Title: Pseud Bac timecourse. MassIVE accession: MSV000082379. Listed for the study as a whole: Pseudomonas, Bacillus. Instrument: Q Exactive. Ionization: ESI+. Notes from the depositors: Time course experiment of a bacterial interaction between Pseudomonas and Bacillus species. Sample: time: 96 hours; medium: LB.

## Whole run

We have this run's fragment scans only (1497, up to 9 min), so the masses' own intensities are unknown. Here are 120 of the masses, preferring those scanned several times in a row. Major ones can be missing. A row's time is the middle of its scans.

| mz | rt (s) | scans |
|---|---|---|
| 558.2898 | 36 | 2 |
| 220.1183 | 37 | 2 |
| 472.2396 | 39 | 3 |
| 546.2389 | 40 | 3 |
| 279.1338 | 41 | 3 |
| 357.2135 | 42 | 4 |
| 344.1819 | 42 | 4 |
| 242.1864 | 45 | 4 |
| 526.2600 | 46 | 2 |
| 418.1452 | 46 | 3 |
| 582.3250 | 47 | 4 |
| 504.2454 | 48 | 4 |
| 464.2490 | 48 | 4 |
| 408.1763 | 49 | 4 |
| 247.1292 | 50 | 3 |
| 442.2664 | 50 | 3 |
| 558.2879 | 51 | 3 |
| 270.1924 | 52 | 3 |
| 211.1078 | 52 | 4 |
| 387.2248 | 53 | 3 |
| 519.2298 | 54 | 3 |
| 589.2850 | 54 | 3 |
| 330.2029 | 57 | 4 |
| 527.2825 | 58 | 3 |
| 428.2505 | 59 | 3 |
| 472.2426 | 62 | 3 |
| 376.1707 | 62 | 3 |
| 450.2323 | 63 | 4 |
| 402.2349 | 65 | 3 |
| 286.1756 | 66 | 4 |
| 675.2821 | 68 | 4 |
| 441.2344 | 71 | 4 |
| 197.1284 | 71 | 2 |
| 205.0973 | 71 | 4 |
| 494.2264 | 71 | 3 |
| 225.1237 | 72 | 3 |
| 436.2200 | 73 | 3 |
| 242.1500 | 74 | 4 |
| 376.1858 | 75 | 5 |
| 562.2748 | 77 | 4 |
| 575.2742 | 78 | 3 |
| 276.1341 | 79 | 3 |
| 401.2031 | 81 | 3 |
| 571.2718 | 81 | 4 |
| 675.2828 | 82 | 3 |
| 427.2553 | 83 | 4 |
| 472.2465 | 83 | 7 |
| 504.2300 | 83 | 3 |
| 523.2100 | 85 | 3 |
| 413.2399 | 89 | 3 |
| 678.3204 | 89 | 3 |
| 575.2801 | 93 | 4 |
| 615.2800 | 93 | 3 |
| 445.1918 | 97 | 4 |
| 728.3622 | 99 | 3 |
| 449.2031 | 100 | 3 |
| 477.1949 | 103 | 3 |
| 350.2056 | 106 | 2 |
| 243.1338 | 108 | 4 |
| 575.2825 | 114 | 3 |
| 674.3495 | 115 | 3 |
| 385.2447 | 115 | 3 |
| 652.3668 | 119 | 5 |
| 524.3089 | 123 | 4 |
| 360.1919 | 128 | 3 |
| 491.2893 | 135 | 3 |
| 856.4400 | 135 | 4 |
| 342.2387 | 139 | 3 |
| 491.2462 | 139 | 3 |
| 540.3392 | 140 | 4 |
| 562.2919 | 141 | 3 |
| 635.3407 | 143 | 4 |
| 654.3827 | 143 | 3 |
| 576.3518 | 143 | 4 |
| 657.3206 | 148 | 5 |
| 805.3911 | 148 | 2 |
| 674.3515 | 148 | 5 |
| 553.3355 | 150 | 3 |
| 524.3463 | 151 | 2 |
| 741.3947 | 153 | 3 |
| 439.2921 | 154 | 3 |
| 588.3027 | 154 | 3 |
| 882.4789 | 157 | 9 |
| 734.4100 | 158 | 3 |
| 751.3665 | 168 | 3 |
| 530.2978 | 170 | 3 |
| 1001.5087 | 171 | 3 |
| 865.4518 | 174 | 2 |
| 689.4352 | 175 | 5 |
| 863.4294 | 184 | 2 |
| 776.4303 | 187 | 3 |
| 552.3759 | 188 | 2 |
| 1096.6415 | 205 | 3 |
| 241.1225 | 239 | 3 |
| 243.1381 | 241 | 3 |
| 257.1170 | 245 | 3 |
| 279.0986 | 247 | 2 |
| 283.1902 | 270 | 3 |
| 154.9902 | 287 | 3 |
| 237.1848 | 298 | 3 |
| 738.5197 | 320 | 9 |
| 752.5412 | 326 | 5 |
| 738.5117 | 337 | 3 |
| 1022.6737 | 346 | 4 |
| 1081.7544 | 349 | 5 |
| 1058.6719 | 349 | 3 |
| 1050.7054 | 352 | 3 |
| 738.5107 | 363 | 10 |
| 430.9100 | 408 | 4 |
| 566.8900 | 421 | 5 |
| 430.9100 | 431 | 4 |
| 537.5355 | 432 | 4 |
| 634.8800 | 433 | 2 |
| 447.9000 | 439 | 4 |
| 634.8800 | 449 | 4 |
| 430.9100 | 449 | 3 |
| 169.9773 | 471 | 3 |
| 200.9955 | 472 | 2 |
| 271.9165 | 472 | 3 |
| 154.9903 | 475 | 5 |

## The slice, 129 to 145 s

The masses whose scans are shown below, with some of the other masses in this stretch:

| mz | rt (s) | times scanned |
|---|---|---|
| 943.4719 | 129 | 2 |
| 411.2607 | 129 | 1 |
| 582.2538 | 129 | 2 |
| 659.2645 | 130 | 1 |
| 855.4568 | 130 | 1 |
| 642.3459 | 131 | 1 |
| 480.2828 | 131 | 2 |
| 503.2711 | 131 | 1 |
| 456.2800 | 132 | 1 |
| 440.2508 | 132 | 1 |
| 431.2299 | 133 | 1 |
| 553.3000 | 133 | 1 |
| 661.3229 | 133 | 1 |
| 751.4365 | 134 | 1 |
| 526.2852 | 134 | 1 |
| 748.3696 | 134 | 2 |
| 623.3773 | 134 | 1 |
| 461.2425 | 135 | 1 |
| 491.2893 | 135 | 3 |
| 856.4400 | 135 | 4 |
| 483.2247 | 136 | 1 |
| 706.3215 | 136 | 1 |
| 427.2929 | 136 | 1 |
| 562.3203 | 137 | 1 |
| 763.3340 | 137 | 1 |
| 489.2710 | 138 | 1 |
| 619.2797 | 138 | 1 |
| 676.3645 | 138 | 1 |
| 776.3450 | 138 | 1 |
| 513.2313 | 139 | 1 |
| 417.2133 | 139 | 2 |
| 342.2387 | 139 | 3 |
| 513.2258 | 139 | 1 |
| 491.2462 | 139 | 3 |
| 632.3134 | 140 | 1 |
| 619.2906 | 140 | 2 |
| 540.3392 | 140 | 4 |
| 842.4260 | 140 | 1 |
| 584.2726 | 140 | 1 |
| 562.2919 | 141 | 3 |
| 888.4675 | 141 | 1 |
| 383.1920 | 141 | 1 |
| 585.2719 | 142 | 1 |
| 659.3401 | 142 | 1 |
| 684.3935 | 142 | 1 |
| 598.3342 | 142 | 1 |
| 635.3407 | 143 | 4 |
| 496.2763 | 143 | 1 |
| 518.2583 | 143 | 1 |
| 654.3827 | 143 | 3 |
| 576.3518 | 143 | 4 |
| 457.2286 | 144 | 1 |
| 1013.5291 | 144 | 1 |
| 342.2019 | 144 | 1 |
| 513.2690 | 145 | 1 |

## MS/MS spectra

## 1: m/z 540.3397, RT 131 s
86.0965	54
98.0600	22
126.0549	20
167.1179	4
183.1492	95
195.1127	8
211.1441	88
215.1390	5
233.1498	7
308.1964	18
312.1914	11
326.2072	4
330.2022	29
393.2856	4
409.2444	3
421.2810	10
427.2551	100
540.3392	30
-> Ion C26H46N5O7+, likely [M+H]+ of C26H45N5O7; structure open. Class: Polypeptides.
Annotated peaks: 540.3392 C26H46N5O7+ precursor; 427.2551 C20H35N4O6+; 421.2810 C22H37N4O4+; 330.2022 C15H28N3O5+; 312.1914 C15H26N3O4+; 308.1964 C16H26N3O3+; 233.1498 C10H21N2O4+; 215.1390 C10H19N2O3+; 211.1441 C11H19N2O2+; 195.1127 C10H15N2O2+; 183.1492 C10H19N2O+; 126.0549 C6H8NO2+; 98.0600 C5H8NO+; 86.0965 C5H12N+
Chance of each structure for C26H45N5O7 [M+H]+: CCC(C)C(N)C(=O)N1CCCC1C(=O)N1CCCC1C(=O)NC(CC(C)C)C(=O)NC(C(=O)O)C(C)O 46%; CCC(C)C(N)C(=O)N1CCCC1C(=O)N1CCCC1C(=O)NC(C(=O)NC(C(=O)O)C(C)O)C(C)CC (in silico) 4%; CC(C)CC(N)C(=O)N1CCCC1C(=O)N1CCCC1C(=O)NC(CC(C)C)C(=O)NC(C(=O)O)C(C)O (in silico) 3%; other 47%

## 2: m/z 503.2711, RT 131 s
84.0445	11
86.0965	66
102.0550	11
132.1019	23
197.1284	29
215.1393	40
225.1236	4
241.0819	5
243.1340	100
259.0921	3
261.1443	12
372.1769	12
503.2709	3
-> [M+H]+ of C22H38N4O9; a weak lead is CC(C)CC(N)C(=O)NC(CCC(=O)O)C(=O)NC(CCC(=O)O)C(=O)NC(CC(C)C)C(=O)O or something close to it. Class: Polypeptides.
Annotated peaks: 503.2709 C22H39N4O9+ precursor; 372.1769 C16H26N3O7+; 261.1443 C11H21N2O5+; 243.1340 C11H19N2O4+; 241.0819 C10H13N2O5+; 215.1393 C10H19N2O3+; 197.1284 C10H17N2O2+; 132.1019 C6H14NO2+; 102.0550 C4H8NO2+; 86.0965 C5H12N+; 84.0445 C4H6NO+
Chance of each structure for C22H38N4O9 [M+H]+: CC(C)CC(N)C(=O)NC(CCC(=O)O)C(=O)NC(CCC(=O)O)C(=O)NC(CC(C)C)C(=O)O 34%; other 66%

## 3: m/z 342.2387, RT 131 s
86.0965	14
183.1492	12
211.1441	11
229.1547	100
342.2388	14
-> C17H31N3O4, seen as [M+H]+. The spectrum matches diprotin A, CCC(C)C(N)C(=O)N1CCCC1C(=O)NC(C(=O)O)C(C)CC (MSI level 2). Isomers are not excluded. Class: Organic acids and derivatives > Carboxylic acids and derivatives.
Annotated peaks: 342.2388 C17H32N3O4+ precursor; 229.1547 C11H21N2O3+; 211.1441 C11H19N2O2+; 183.1492 C10H19N2O+; 86.0965 C5H12N+

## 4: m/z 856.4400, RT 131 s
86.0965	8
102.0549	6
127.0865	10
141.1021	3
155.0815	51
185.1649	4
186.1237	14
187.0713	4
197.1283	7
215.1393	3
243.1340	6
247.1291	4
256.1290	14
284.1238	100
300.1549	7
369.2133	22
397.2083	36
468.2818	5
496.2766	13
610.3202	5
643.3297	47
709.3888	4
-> Ion C37H62N9O14+, likely [M+H]+ of C37H61N9O14; structure open. Class: Carboxylic acids and derivatives.
Annotated peaks: 643.3297 C28H47N6O11+; 300.1549 C13H22N3O5+; 284.1238 C12H18N3O5+; 256.1290 C11H18N3O4+; 247.1291 C10H19N2O5+; 243.1340 C11H19N2O4+; 197.1283 C10H17N2O2+; 187.0713 C7H11N2O4+; 186.1237 C8H16N3O2+; 155.0815 C7H11N2O2+; 127.0865 C6H11N2O+; 102.0549 C4H8NO2+; 86.0965 C5H12N+

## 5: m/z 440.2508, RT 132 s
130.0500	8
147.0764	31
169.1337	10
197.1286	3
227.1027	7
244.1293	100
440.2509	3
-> Ion C20H34N5O6+, likely [M+H]+ of C20H33N5O6; structure open. Class: Polypeptides.
Annotated peaks: 440.2509 C20H34N5O6+ precursor; 244.1293 C10H18N3O4+; 227.1027 C10H15N2O4+; 169.1337 C9H17N2O+; 147.0764 C5H11N2O3+; 130.0500 C5H8NO3+
Chance of each structure for C20H33N5O6 [M+H]+: CC(C)C(NC(=O)C1CCCN1)C(=O)N1CCCC1C(=O)NC(CCC(N)=O)C(=O)O (in silico) 24%; other 76%

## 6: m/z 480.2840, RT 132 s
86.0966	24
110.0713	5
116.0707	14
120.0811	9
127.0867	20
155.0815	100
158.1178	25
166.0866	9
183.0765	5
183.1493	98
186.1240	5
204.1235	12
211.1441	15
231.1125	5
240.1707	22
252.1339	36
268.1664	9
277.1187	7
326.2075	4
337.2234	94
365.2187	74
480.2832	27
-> Ion C23H38N5O6+, likely [M+H]+ of C23H37N5O6; structure open. Class: Polypeptides. A better scan would help confirm this.
Annotated peaks: 480.2832 C23H38N5O6+ precursor; 365.2187 C18H29N4O4+; 337.2234 C17H29N4O3+; 277.1187 C14H17N2O4+; 268.1664 C13H22N3O3+; 252.1339 C12H18N3O3+; 240.1707 C12H22N3O2+; 231.1125 C13H15N2O2+; 211.1441 C11H19N2O2+; 186.1240 C8H16N3O2+; 183.1493 C10H19N2O+; 183.0765 C8H11N2O3+; 166.0866 C9H12NO2+; 158.1178 C8H16NO2+; 155.0815 C7H11N2O2+; 127.0867 C6H11N2O+; 120.0811 C8H10N+; 116.0707 C5H10NO2+; 110.0713 C5H8N3+; 86.0966 C5H12N+
Chance of each structure for C23H37N5O6 [M+H]+: CCC(C)C(NC(=O)C1CCCN1C(=O)CNC(=O)C1CCCN1)C(=O)N1CCCC1C(=O)O 46%; CC(C)CC(NC(=O)C1CCCN1C(=O)CNC(=O)C1CCCN1)C(=O)N1CCCC1C(=O)O (in silico) 3%; other 51%

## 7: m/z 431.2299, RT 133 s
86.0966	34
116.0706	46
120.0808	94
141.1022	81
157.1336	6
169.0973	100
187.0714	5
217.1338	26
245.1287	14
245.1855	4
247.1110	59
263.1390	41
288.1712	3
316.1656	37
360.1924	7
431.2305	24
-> Ion C22H31N4O5+, likely [M+H]+ of C22H30N4O5; structure open. Class: Polypeptides.
Annotated peaks: 431.2305 C22H31N4O5+ precursor; 360.1924 C19H26N3O4+ loss of C3H5NO; 316.1656 C17H22N3O3+; 263.1390 C14H19N2O3+; 245.1855 C12H25N2O3+; 245.1287 C14H17N2O2+; 217.1338 C13H17N2O+; 187.0714 C7H11N2O4+; 169.0973 C8H13N2O2+; 157.1336 C8H17N2O+; 141.1022 C7H13N2O+; 120.0808 C8H10N+; 116.0706 C5H10NO2+; 86.0966 C5H12N+
Chance of each structure for C22H30N4O5 [M+H]+: CC(N)C(=O)N1CCCC1C(=O)NC(Cc1ccccc1)C(=O)N1CCCC1C(=O)O (in silico) 22%; other 78%

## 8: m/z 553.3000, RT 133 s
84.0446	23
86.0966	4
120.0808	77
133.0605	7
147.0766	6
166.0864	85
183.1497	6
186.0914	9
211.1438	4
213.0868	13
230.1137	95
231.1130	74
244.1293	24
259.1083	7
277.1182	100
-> Low-mass fragments fit 147.0766 C5H11N2O3+, 120.0808 C8H10N+, 84.0446 C4H6NO+. Often a marker: 120.0808 (phenylalanine immonium), 84.0446 (glutamate or glutamine fragment); isomers are possible. No formula scored well. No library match.

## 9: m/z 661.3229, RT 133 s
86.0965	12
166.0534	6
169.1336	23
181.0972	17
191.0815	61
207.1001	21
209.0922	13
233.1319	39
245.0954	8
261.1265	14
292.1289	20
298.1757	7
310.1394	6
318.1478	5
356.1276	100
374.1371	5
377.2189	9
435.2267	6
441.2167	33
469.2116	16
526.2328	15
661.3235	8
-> Low-mass fragments fit 169.1336 C9H17N2O+, 86.0965 C5H12N+. Formula candidates: C36H45N4O8+, score 0.21. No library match.

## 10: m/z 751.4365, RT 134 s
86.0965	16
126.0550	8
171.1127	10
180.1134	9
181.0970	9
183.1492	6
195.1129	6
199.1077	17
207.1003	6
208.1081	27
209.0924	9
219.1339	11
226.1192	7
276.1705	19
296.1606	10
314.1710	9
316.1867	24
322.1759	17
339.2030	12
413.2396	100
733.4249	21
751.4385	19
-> Losses from the precursor: H2O to 733.4249. Low-mass fragments fit 171.1127 C8H15N2O2+, 126.0550 C6H8NO2+, 86.0965 C5H12N+. Often a marker: 86.0965 (leucine or isoleucine immonium); isomers are possible. No formula scored well. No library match.

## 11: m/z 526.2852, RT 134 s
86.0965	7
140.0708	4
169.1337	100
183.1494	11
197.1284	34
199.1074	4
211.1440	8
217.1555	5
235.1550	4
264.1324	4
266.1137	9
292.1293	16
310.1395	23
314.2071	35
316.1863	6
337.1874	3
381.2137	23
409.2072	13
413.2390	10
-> Ion C24H40N5O8+, likely [M+H]+ of C24H39N5O8; structure open.
Annotated peaks: 413.2390 C19H33N4O6+; 409.2072 C19H29N4O6+; 381.2137 C18H29N4O5+; 316.1863 C14H26N3O5+; 314.2071 C15H28N3O4+; 310.1395 C14H20N3O5+; 292.1293 C14H18N3O4+; 266.1137 C12H16N3O4+; 217.1555 C10H21N2O3+; 211.1440 C11H19N2O2+; 197.1284 C10H17N2O2+; 183.1494 C10H19N2O+; 169.1337 C9H17N2O+; 86.0965 C5H12N+
Chance of each structure for C24H39N5O8 [M+H]+: CC(C)C(NC(=O)C(NC(=O)C1CCCN1C(=O)C(NC(=O)C1CCC(=O)N1)C(C)O)C(C)C)C(=O)O (in silico) 15%; other 85%

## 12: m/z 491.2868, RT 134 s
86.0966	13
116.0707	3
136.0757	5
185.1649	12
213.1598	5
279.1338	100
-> Ion C25H39N4O6+, likely [M+H]+ of C25H38N4O6; structure open.
Annotated peaks: 279.1338 C14H19N2O4+; 213.1598 C11H21N2O2+; 185.1649 C10H21N2O+; 136.0757 C8H10NO+; 86.0966 C5H12N+
Chance of each structure for C25H38N4O6 [M+H]+: CCC(C)C(NC(=O)C(N)C(C)C)C(=O)N1CCCC1C(=O)NC(Cc1ccc(O)cc1)C(=O)O (in silico) 5%; CC(C)CC(N)C(=O)NC(C(=O)N1CCCC1C(=O)NC(Cc1ccc(O)cc1)C(=O)O)C(C)C (in silico) 3%; CCC(C)C(N)C(=O)NC(C(=O)N1CCCC1C(=O)NC(Cc1ccc(O)cc1)C(=O)O)C(C)C (in silico) 3%; CC(C)CC(NC(=O)C(N)C(C)C)C(=O)N1CCCC1C(=O)NC(Cc1ccc(O)cc1)C(=O)O (in silico) 3%; other 86%

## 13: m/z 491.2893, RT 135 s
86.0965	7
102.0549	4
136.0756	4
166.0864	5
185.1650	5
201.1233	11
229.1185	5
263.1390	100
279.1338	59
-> Low-mass fragments fit 86.0965 C5H12N+. Formula candidates: C30H39N2O4+, score 0.10. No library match.

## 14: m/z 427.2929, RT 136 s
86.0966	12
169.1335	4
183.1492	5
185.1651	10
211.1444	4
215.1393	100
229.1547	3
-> Ion C21H39N4O5+, likely [M+H]+ of C21H38N4O5; structure open. Class: Polypeptides.
Annotated peaks: 215.1393 C10H19N2O3+; 185.1651 C10H21N2O+; 183.1492 C10H19N2O+; 169.1335 C9H17N2O+; 86.0966 C5H12N+

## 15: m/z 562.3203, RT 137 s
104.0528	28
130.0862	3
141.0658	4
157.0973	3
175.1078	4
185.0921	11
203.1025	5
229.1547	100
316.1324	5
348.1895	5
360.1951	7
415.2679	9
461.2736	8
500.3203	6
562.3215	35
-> Comes out with scan 1, and the two masses fit one molecule, C26H45N5O7, as [M+H]+ there and [M+Na]+ here. The ion is then C26H45N5NaO7+.
Annotated peaks: 562.3215 C26H45N5NaO7+ precursor; 500.3203 C25H43N5NaO4+ loss of CH2O3; 461.2736 C22H38N4NaO5+; 360.1951 C24H26NO2+; 348.1895 C16H27N3NaO4+; 229.1547 C11H21N2O3+; 203.1025 C8H15N2O4+; 185.0921 C8H13N2O3+; 141.0658 C6H9N2O2+

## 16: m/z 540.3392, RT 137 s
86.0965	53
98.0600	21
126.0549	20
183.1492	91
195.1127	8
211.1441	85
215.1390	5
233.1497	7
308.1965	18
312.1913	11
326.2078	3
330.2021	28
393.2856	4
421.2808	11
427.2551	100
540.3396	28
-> Ion C26H46N5O7+, likely [M+H]+ of C26H45N5O7; structure open. Class: Polypeptides.
Annotated peaks: 540.3396 C26H46N5O7+ precursor; 427.2551 C20H35N4O6+; 421.2808 C22H37N4O4+; 330.2021 C15H28N3O5+; 312.1913 C15H26N3O4+; 308.1965 C16H26N3O3+; 233.1497 C10H21N2O4+; 215.1390 C10H19N2O3+; 211.1441 C11H19N2O2+; 195.1127 C10H15N2O2+; 183.1492 C10H19N2O+; 126.0549 C6H8NO2+; 98.0600 C5H8NO+; 86.0965 C5H12N+
Chance of each structure for C26H45N5O7 [M+H]+: CCC(C)C(N)C(=O)N1CCCC1C(=O)N1CCCC1C(=O)NC(CC(C)C)C(=O)NC(C(=O)O)C(C)O 46%; CCC(C)C(N)C(=O)N1CCCC1C(=O)N1CCCC1C(=O)NC(C(=O)NC(C(=O)O)C(C)O)C(C)CC (in silico) 4%; CC(C)CC(N)C(=O)N1CCCC1C(=O)N1CCCC1C(=O)NC(CC(C)C)C(=O)NC(C(=O)O)C(C)O (in silico) 3%; other 47%

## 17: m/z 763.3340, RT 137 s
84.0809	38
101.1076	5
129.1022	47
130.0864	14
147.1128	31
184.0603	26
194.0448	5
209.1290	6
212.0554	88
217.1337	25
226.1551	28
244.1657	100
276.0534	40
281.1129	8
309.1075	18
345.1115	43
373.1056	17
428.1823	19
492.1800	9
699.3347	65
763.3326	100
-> Ion formula probably C35H51N6O11S+.
Annotated peaks: 763.3326 C35H51N6O11S+ precursor; 699.3347 C34H47N6O10+ loss of CH4OS; 492.1800 C23H30N3O7S+; 309.1075 C14H17N2O6+; 281.1129 C13H17N2O5+; 276.0534 C10H14NO6S+; 244.1657 C11H22N3O3+; 226.1551 C11H20N3O2+; 217.1337 C13H17N2O+; 212.0554 C9H10NO5+; 209.1290 C11H17N2O2+; 194.0448 C9H8NO4+; 184.0603 C8H10NO4+; 147.1128 C6H15N2O2+; 130.0864 C6H12NO2+; 129.1022 C6H13N2O+; 101.1076 C5H13N2+; 84.0809 C5H10N+

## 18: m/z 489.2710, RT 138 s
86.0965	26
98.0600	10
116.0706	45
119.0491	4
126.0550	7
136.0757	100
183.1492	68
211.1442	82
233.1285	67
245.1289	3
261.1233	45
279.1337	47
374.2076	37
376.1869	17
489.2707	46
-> [M+H]+ of C25H36N4O6; a weak lead is CC(C)CC(N)C(=O)N1CCCC1C(=O)NC(Cc1ccc(O)cc1)C(=O)N1CCCC1C(=O)O or something close to it. Class: Polypeptides.
Annotated peaks: 489.2707 C25H37N4O6+ precursor; 376.1869 C19H26N3O5+; 374.2076 C20H28N3O4+; 279.1337 C14H19N2O4+; 261.1233 C14H17N2O3+; 233.1285 C13H17N2O2+; 211.1442 C11H19N2O2+; 183.1492 C10H19N2O+; 136.0757 C8H10NO+; 126.0550 C6H8NO2+; 116.0706 C5H10NO2+; 98.0600 C5H8NO+; 86.0965 C5H12N+
Chance of each structure for C25H36N4O6 [M+H]+: CC(C)CC(N)C(=O)N1CCCC1C(=O)NC(Cc1ccc(O)cc1)C(=O)N1CCCC1C(=O)O 34%; CCC(C)C(N)C(=O)N1CCCC1C(=O)NC(Cc1ccc(O)cc1)C(=O)N1CCCC1C(=O)O (in silico) 6%; other 60%

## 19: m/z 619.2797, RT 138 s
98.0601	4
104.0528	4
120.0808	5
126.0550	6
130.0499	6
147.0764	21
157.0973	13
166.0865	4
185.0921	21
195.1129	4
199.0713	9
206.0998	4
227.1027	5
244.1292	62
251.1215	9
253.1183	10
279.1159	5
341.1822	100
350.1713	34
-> Low-mass fragments fit 157.0973 C7H13N2O2+, 147.0764 C5H11N2O3+, 130.0499 C5H8NO3+, 126.0550 C6H8NO2+. Formula candidates: C30H43N4O8S+, score 0.13. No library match.

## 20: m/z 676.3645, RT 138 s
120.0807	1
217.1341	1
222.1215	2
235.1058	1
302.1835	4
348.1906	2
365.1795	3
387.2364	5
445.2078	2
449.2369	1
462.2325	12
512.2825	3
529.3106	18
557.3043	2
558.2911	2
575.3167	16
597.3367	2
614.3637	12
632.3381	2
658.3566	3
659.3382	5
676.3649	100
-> [M+Na]+ of C30H51N7O9; a weak lead is CCC(C)C(NC(=O)C(N)CC(N)=O)C(=O)N1CCCC1C(=O)N1CCCC1C(=O)NC(CC(C)C)C(=O)NC(C(=O)O)C(C)O or something close to it. Class: Polypeptides.
Annotated peaks: 676.3649 C30H51N7NaO9+ precursor; 659.3382 C30H48N6NaO9+ loss of NH3; 614.3637 C29H49N7NaO6+ loss of CH2O3; 597.3367 C29H46N6NaO6+ loss of CH5NO3; 575.3167 C26H44N6NaO7+; 557.3043 C26H42N6NaO6+; 445.2078 C22H29N4O6+; 235.1058 C10H16N2NaO3+; 222.1215 C9H17N3NaO2+; 217.1341 C13H17N2O+; 120.0807 C8H10N+

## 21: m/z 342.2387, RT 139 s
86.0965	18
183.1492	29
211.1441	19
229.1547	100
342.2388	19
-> C17H31N3O4, seen as [M+H]+. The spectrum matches diprotin A, CCC(C)C(N)C(=O)N1CCCC1C(=O)NC(C(=O)O)C(C)CC (MSI level 2). A positional isomer or stereoisomer could give the same spectrum. Belongs to Organic acids and derivatives / Carboxylic acids and derivatives.
Annotated peaks: 342.2388 C17H32N3O4+ precursor; 229.1547 C11H21N2O3+; 211.1441 C11H19N2O2+; 183.1492 C10H19N2O+; 86.0965 C5H12N+

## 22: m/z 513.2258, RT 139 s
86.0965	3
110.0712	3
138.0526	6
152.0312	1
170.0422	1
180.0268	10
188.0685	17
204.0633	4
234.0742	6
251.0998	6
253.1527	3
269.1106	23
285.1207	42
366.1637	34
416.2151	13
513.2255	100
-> Low-mass fragments fit 110.0712 C5H8N3+, 86.0965 C5H12N+. No formula scored well. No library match.

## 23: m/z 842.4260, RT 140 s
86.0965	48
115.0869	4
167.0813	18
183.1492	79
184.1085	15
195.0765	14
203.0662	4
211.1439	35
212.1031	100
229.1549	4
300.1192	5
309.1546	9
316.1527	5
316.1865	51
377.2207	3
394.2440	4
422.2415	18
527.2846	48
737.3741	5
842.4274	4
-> Ion formula probably C36H60N9O14+.
Annotated peaks: 842.4274 C36H60N9O14+ precursor; 737.3741 C34H53N6O12+; 316.1865 C14H26N3O5+; 316.1527 C14H18N7O2+; 300.1192 C12H18N3O6+; 229.1549 C11H21N2O3+; 212.1031 C9H14N3O3+; 211.1439 C11H19N2O2+; 203.0662 C7H11N2O5+; 195.0765 C9H11N2O3+; 184.1085 C8H14N3O2+; 183.1492 C10H19N2O+; 167.0813 C8H11N2O2+; 86.0965 C5H12N+

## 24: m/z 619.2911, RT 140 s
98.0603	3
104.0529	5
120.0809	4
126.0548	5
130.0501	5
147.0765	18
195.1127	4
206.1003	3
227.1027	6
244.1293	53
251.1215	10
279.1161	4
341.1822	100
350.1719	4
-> Ion C29H43N6O7S+, likely [M+H]+ of C29H42N6O7S; structure open. Class: Polypeptides.
Annotated peaks: 350.1719 C17H24N3O5+; 341.1822 C15H25N4O5+; 251.1215 C13H19N2OS+; 244.1293 C10H18N3O4+; 227.1027 C10H15N2O4+; 147.0765 C5H11N2O3+; 130.0501 C5H8NO3+; 126.0548 C6H8NO2+; 104.0529 C4H10NS+
Chance of each structure for C29H42N6O7S [M+H]+: CSCCC(N)C(=O)NC(Cc1ccccc1)C(=O)N1CCCC1C(=O)N1CCCC1C(=O)NC(CCC(N)=O)C(=O)O (in silico) 22%; other 78%

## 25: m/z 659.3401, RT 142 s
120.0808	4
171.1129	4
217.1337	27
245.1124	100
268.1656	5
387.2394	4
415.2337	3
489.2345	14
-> Likely CC(NC(=O)C(N)C(C)C)C(=O)N1CCCC1C(=O)NC(Cc1ccccc1)C(=O)N1CCCC1C(=O)NC(CCC(=O)O)C(=O)O or a close isomer (C32H46N6O9, [M+H]+). Class: Carboxylic acids and derivatives.
Annotated peaks: 489.2345 C24H33N4O7+; 268.1656 C13H22N3O3+; 217.1337 C13H17N2O+; 120.0808 C8H10N+

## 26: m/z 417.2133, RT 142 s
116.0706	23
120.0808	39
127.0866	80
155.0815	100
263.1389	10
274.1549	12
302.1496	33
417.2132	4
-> Ion C21H29N4O5+, likely [M+H]+ of C21H28N4O5; structure open. Class: Polypeptides.
Annotated peaks: 417.2132 C21H29N4O5+ precursor; 302.1496 C16H20N3O3+; 274.1549 C15H20N3O2+; 263.1389 C14H19N2O3+; 155.0815 C7H11N2O2+; 127.0866 C6H11N2O+; 120.0808 C8H10N+; 116.0706 C5H10NO2+
Chance of each structure for C21H28N4O5 [M+H]+: NCC(=O)N1CCCC1C(=O)NC(Cc1ccccc1)C(=O)N1CCCC1C(=O)O (in silico) 21%; other 79%

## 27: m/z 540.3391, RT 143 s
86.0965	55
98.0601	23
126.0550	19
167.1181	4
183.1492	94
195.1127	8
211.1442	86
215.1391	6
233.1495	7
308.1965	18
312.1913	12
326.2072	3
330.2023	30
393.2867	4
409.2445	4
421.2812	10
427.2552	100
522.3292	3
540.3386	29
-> Ion C26H46N5O7+, likely [M+H]+ of C26H45N5O7; structure open. Class: Polypeptides.
Annotated peaks: 540.3386 C26H46N5O7+ precursor; 427.2552 C20H35N4O6+; 421.2812 C22H37N4O4+; 393.2867 C21H37N4O3+; 330.2023 C15H28N3O5+; 312.1913 C15H26N3O4+; 308.1965 C16H26N3O3+; 233.1495 C10H21N2O4+; 215.1391 C10H19N2O3+; 211.1442 C11H19N2O2+; 195.1127 C10H15N2O2+; 183.1492 C10H19N2O+; 126.0550 C6H8NO2+; 98.0601 C5H8NO+; 86.0965 C5H12N+
Chance of each structure for C26H45N5O7 [M+H]+: CCC(C)C(N)C(=O)N1CCCC1C(=O)N1CCCC1C(=O)NC(CC(C)C)C(=O)NC(C(=O)O)C(C)O 46%; CCC(C)C(N)C(=O)N1CCCC1C(=O)N1CCCC1C(=O)NC(C(=O)NC(C(=O)O)C(C)O)C(C)CC (in silico) 4%; CC(C)CC(N)C(=O)N1CCCC1C(=O)N1CCCC1C(=O)NC(CC(C)C)C(=O)NC(C(=O)O)C(C)O (in silico) 3%; other 47%

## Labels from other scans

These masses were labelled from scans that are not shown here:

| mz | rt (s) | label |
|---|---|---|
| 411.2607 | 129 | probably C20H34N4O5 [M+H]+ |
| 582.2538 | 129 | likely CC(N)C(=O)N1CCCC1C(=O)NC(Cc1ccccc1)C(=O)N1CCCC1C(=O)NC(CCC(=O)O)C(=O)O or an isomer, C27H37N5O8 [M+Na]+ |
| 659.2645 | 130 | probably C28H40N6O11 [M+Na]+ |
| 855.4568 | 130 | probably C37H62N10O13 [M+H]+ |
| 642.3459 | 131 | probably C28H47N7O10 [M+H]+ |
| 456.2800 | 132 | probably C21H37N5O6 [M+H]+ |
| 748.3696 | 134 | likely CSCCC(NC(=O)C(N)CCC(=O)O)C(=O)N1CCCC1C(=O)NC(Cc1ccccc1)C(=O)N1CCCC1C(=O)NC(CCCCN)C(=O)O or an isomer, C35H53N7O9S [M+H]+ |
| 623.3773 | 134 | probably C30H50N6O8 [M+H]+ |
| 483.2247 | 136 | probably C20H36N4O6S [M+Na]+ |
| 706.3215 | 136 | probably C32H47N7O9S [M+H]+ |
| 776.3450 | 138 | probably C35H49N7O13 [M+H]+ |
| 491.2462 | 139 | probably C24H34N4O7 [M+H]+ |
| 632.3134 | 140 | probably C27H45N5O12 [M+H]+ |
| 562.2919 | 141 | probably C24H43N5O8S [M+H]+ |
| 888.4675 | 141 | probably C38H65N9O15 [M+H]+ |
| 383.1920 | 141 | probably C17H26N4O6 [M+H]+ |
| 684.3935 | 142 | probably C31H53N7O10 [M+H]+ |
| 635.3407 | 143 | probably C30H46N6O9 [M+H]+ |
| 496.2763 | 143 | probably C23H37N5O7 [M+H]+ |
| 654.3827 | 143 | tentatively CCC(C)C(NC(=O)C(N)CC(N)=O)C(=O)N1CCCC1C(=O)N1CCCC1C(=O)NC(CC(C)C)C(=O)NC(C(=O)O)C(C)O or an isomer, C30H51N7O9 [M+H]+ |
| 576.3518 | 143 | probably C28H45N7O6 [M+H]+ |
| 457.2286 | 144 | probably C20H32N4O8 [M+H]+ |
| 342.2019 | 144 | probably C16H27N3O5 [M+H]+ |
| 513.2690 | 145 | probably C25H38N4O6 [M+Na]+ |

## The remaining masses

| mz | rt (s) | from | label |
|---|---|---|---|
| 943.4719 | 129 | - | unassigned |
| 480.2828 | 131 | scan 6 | probably C23H37N5O6 [M+H]+ |
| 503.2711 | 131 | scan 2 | tentatively CC(C)CC(N)C(=O)NC(CCC(=O)O)C(=O)NC(CCC(=O)O)C(=O)NC(CC(C)C)C(=O)O or an isomer, C22H38N4O9 [M+H]+ |
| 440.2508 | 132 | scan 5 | probably C20H33N5O6 [M+H]+ |
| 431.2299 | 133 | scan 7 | probably C22H30N4O5 [M+H]+ |
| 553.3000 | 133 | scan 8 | unassigned |
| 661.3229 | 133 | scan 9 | unassigned |
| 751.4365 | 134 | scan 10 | unassigned |
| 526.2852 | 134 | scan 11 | probably C24H39N5O8 [M+H]+ |
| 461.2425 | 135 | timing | probably [M+H]+ of the molecule that gives 483.2247 (C20H36N4O6S) |
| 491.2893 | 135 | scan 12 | probably C25H38N4O6 [M+H]+ |
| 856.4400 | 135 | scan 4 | probably C37H61N9O14 [M+H]+ |
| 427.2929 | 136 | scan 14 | probably C21H38N4O5 [M+H]+ |
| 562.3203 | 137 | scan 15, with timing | probably [M+Na]+ of the molecule that gives 540.3392 (C26H45N5O7) |
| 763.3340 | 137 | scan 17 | tentatively C35H51N6O11S+ |
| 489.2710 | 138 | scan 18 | tentatively CC(C)CC(N)C(=O)N1CCCC1C(=O)NC(Cc1ccc(O)cc1)C(=O)N1CCCC1C(=O)O or an isomer, C25H36N4O6 [M+H]+ |
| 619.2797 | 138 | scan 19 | unassigned |
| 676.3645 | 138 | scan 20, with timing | tentatively CCC(C)C(NC(=O)C(N)CC(N)=O)C(=O)N1CCCC1C(=O)N1CCCC1C(=O)NC(CC(C)C)C(=O)NC(C(=O)O)C(C)O or an isomer, C30H51N7O9 [M+Na]+, though it may just be [M+NH4]+ of the molecule that gives 659.3401 (C32H46N6O9) |
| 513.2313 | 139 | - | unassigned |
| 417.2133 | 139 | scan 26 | probably C21H28N4O5 [M+H]+ |
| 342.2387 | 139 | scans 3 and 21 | putatively diprotin A or an isomer, C17H31N3O4 [M+H]+ |
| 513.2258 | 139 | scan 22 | unassigned |
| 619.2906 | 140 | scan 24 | probably C29H42N6O7S [M+H]+ |
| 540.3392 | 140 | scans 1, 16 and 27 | probably C26H45N5O7 [M+H]+ |
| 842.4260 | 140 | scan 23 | tentatively C36H60N9O14+ |
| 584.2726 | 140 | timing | probably [M+Na]+ of the molecule that gives 562.2919 (C24H43N5O8S) |
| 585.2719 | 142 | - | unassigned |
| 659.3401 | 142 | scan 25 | likely CC(NC(=O)C(N)C(C)C)C(=O)N1CCCC1C(=O)NC(Cc1ccccc1)C(=O)N1CCCC1C(=O)NC(CCC(=O)O)C(=O)O or an isomer, C32H46N6O9 [M+H]+ |
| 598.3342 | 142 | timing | probably [M+Na]+ of the molecule that gives 576.3518 (C28H45N7O6) |
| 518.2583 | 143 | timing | probably [M+Na]+ of the molecule that gives 496.2763 (C23H37N5O7) |
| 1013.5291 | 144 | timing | probably [2M+Na]+ of the molecule that gives 496.2763 (C23H37N5O7) |

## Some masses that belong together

- At 136 s, 2 masses probably come from one molecule, C20H36N4O6S: 483.2247 [M+Na]+ and 461.2425 [M+H]+.
- At 140 s, 2 masses probably come from one molecule, C26H45N5O7: 540.3392 [M+H]+ and 562.3203 [M+Na]+.
- At 141 s, 2 masses probably come from one molecule, C24H43N5O8S: 562.2919 [M+H]+ and 584.2726 [M+Na]+.
- At 143 s, 3 masses probably come from one molecule, C23H37N5O7: 496.2763 [M+H]+, 518.2583 [M+Na]+ and 1013.5291 [2M+Na]+.
- At 143 s, 2 masses probably come from one molecule, C28H45N7O6: 576.3518 [M+H]+ and 598.3342 [M+Na]+.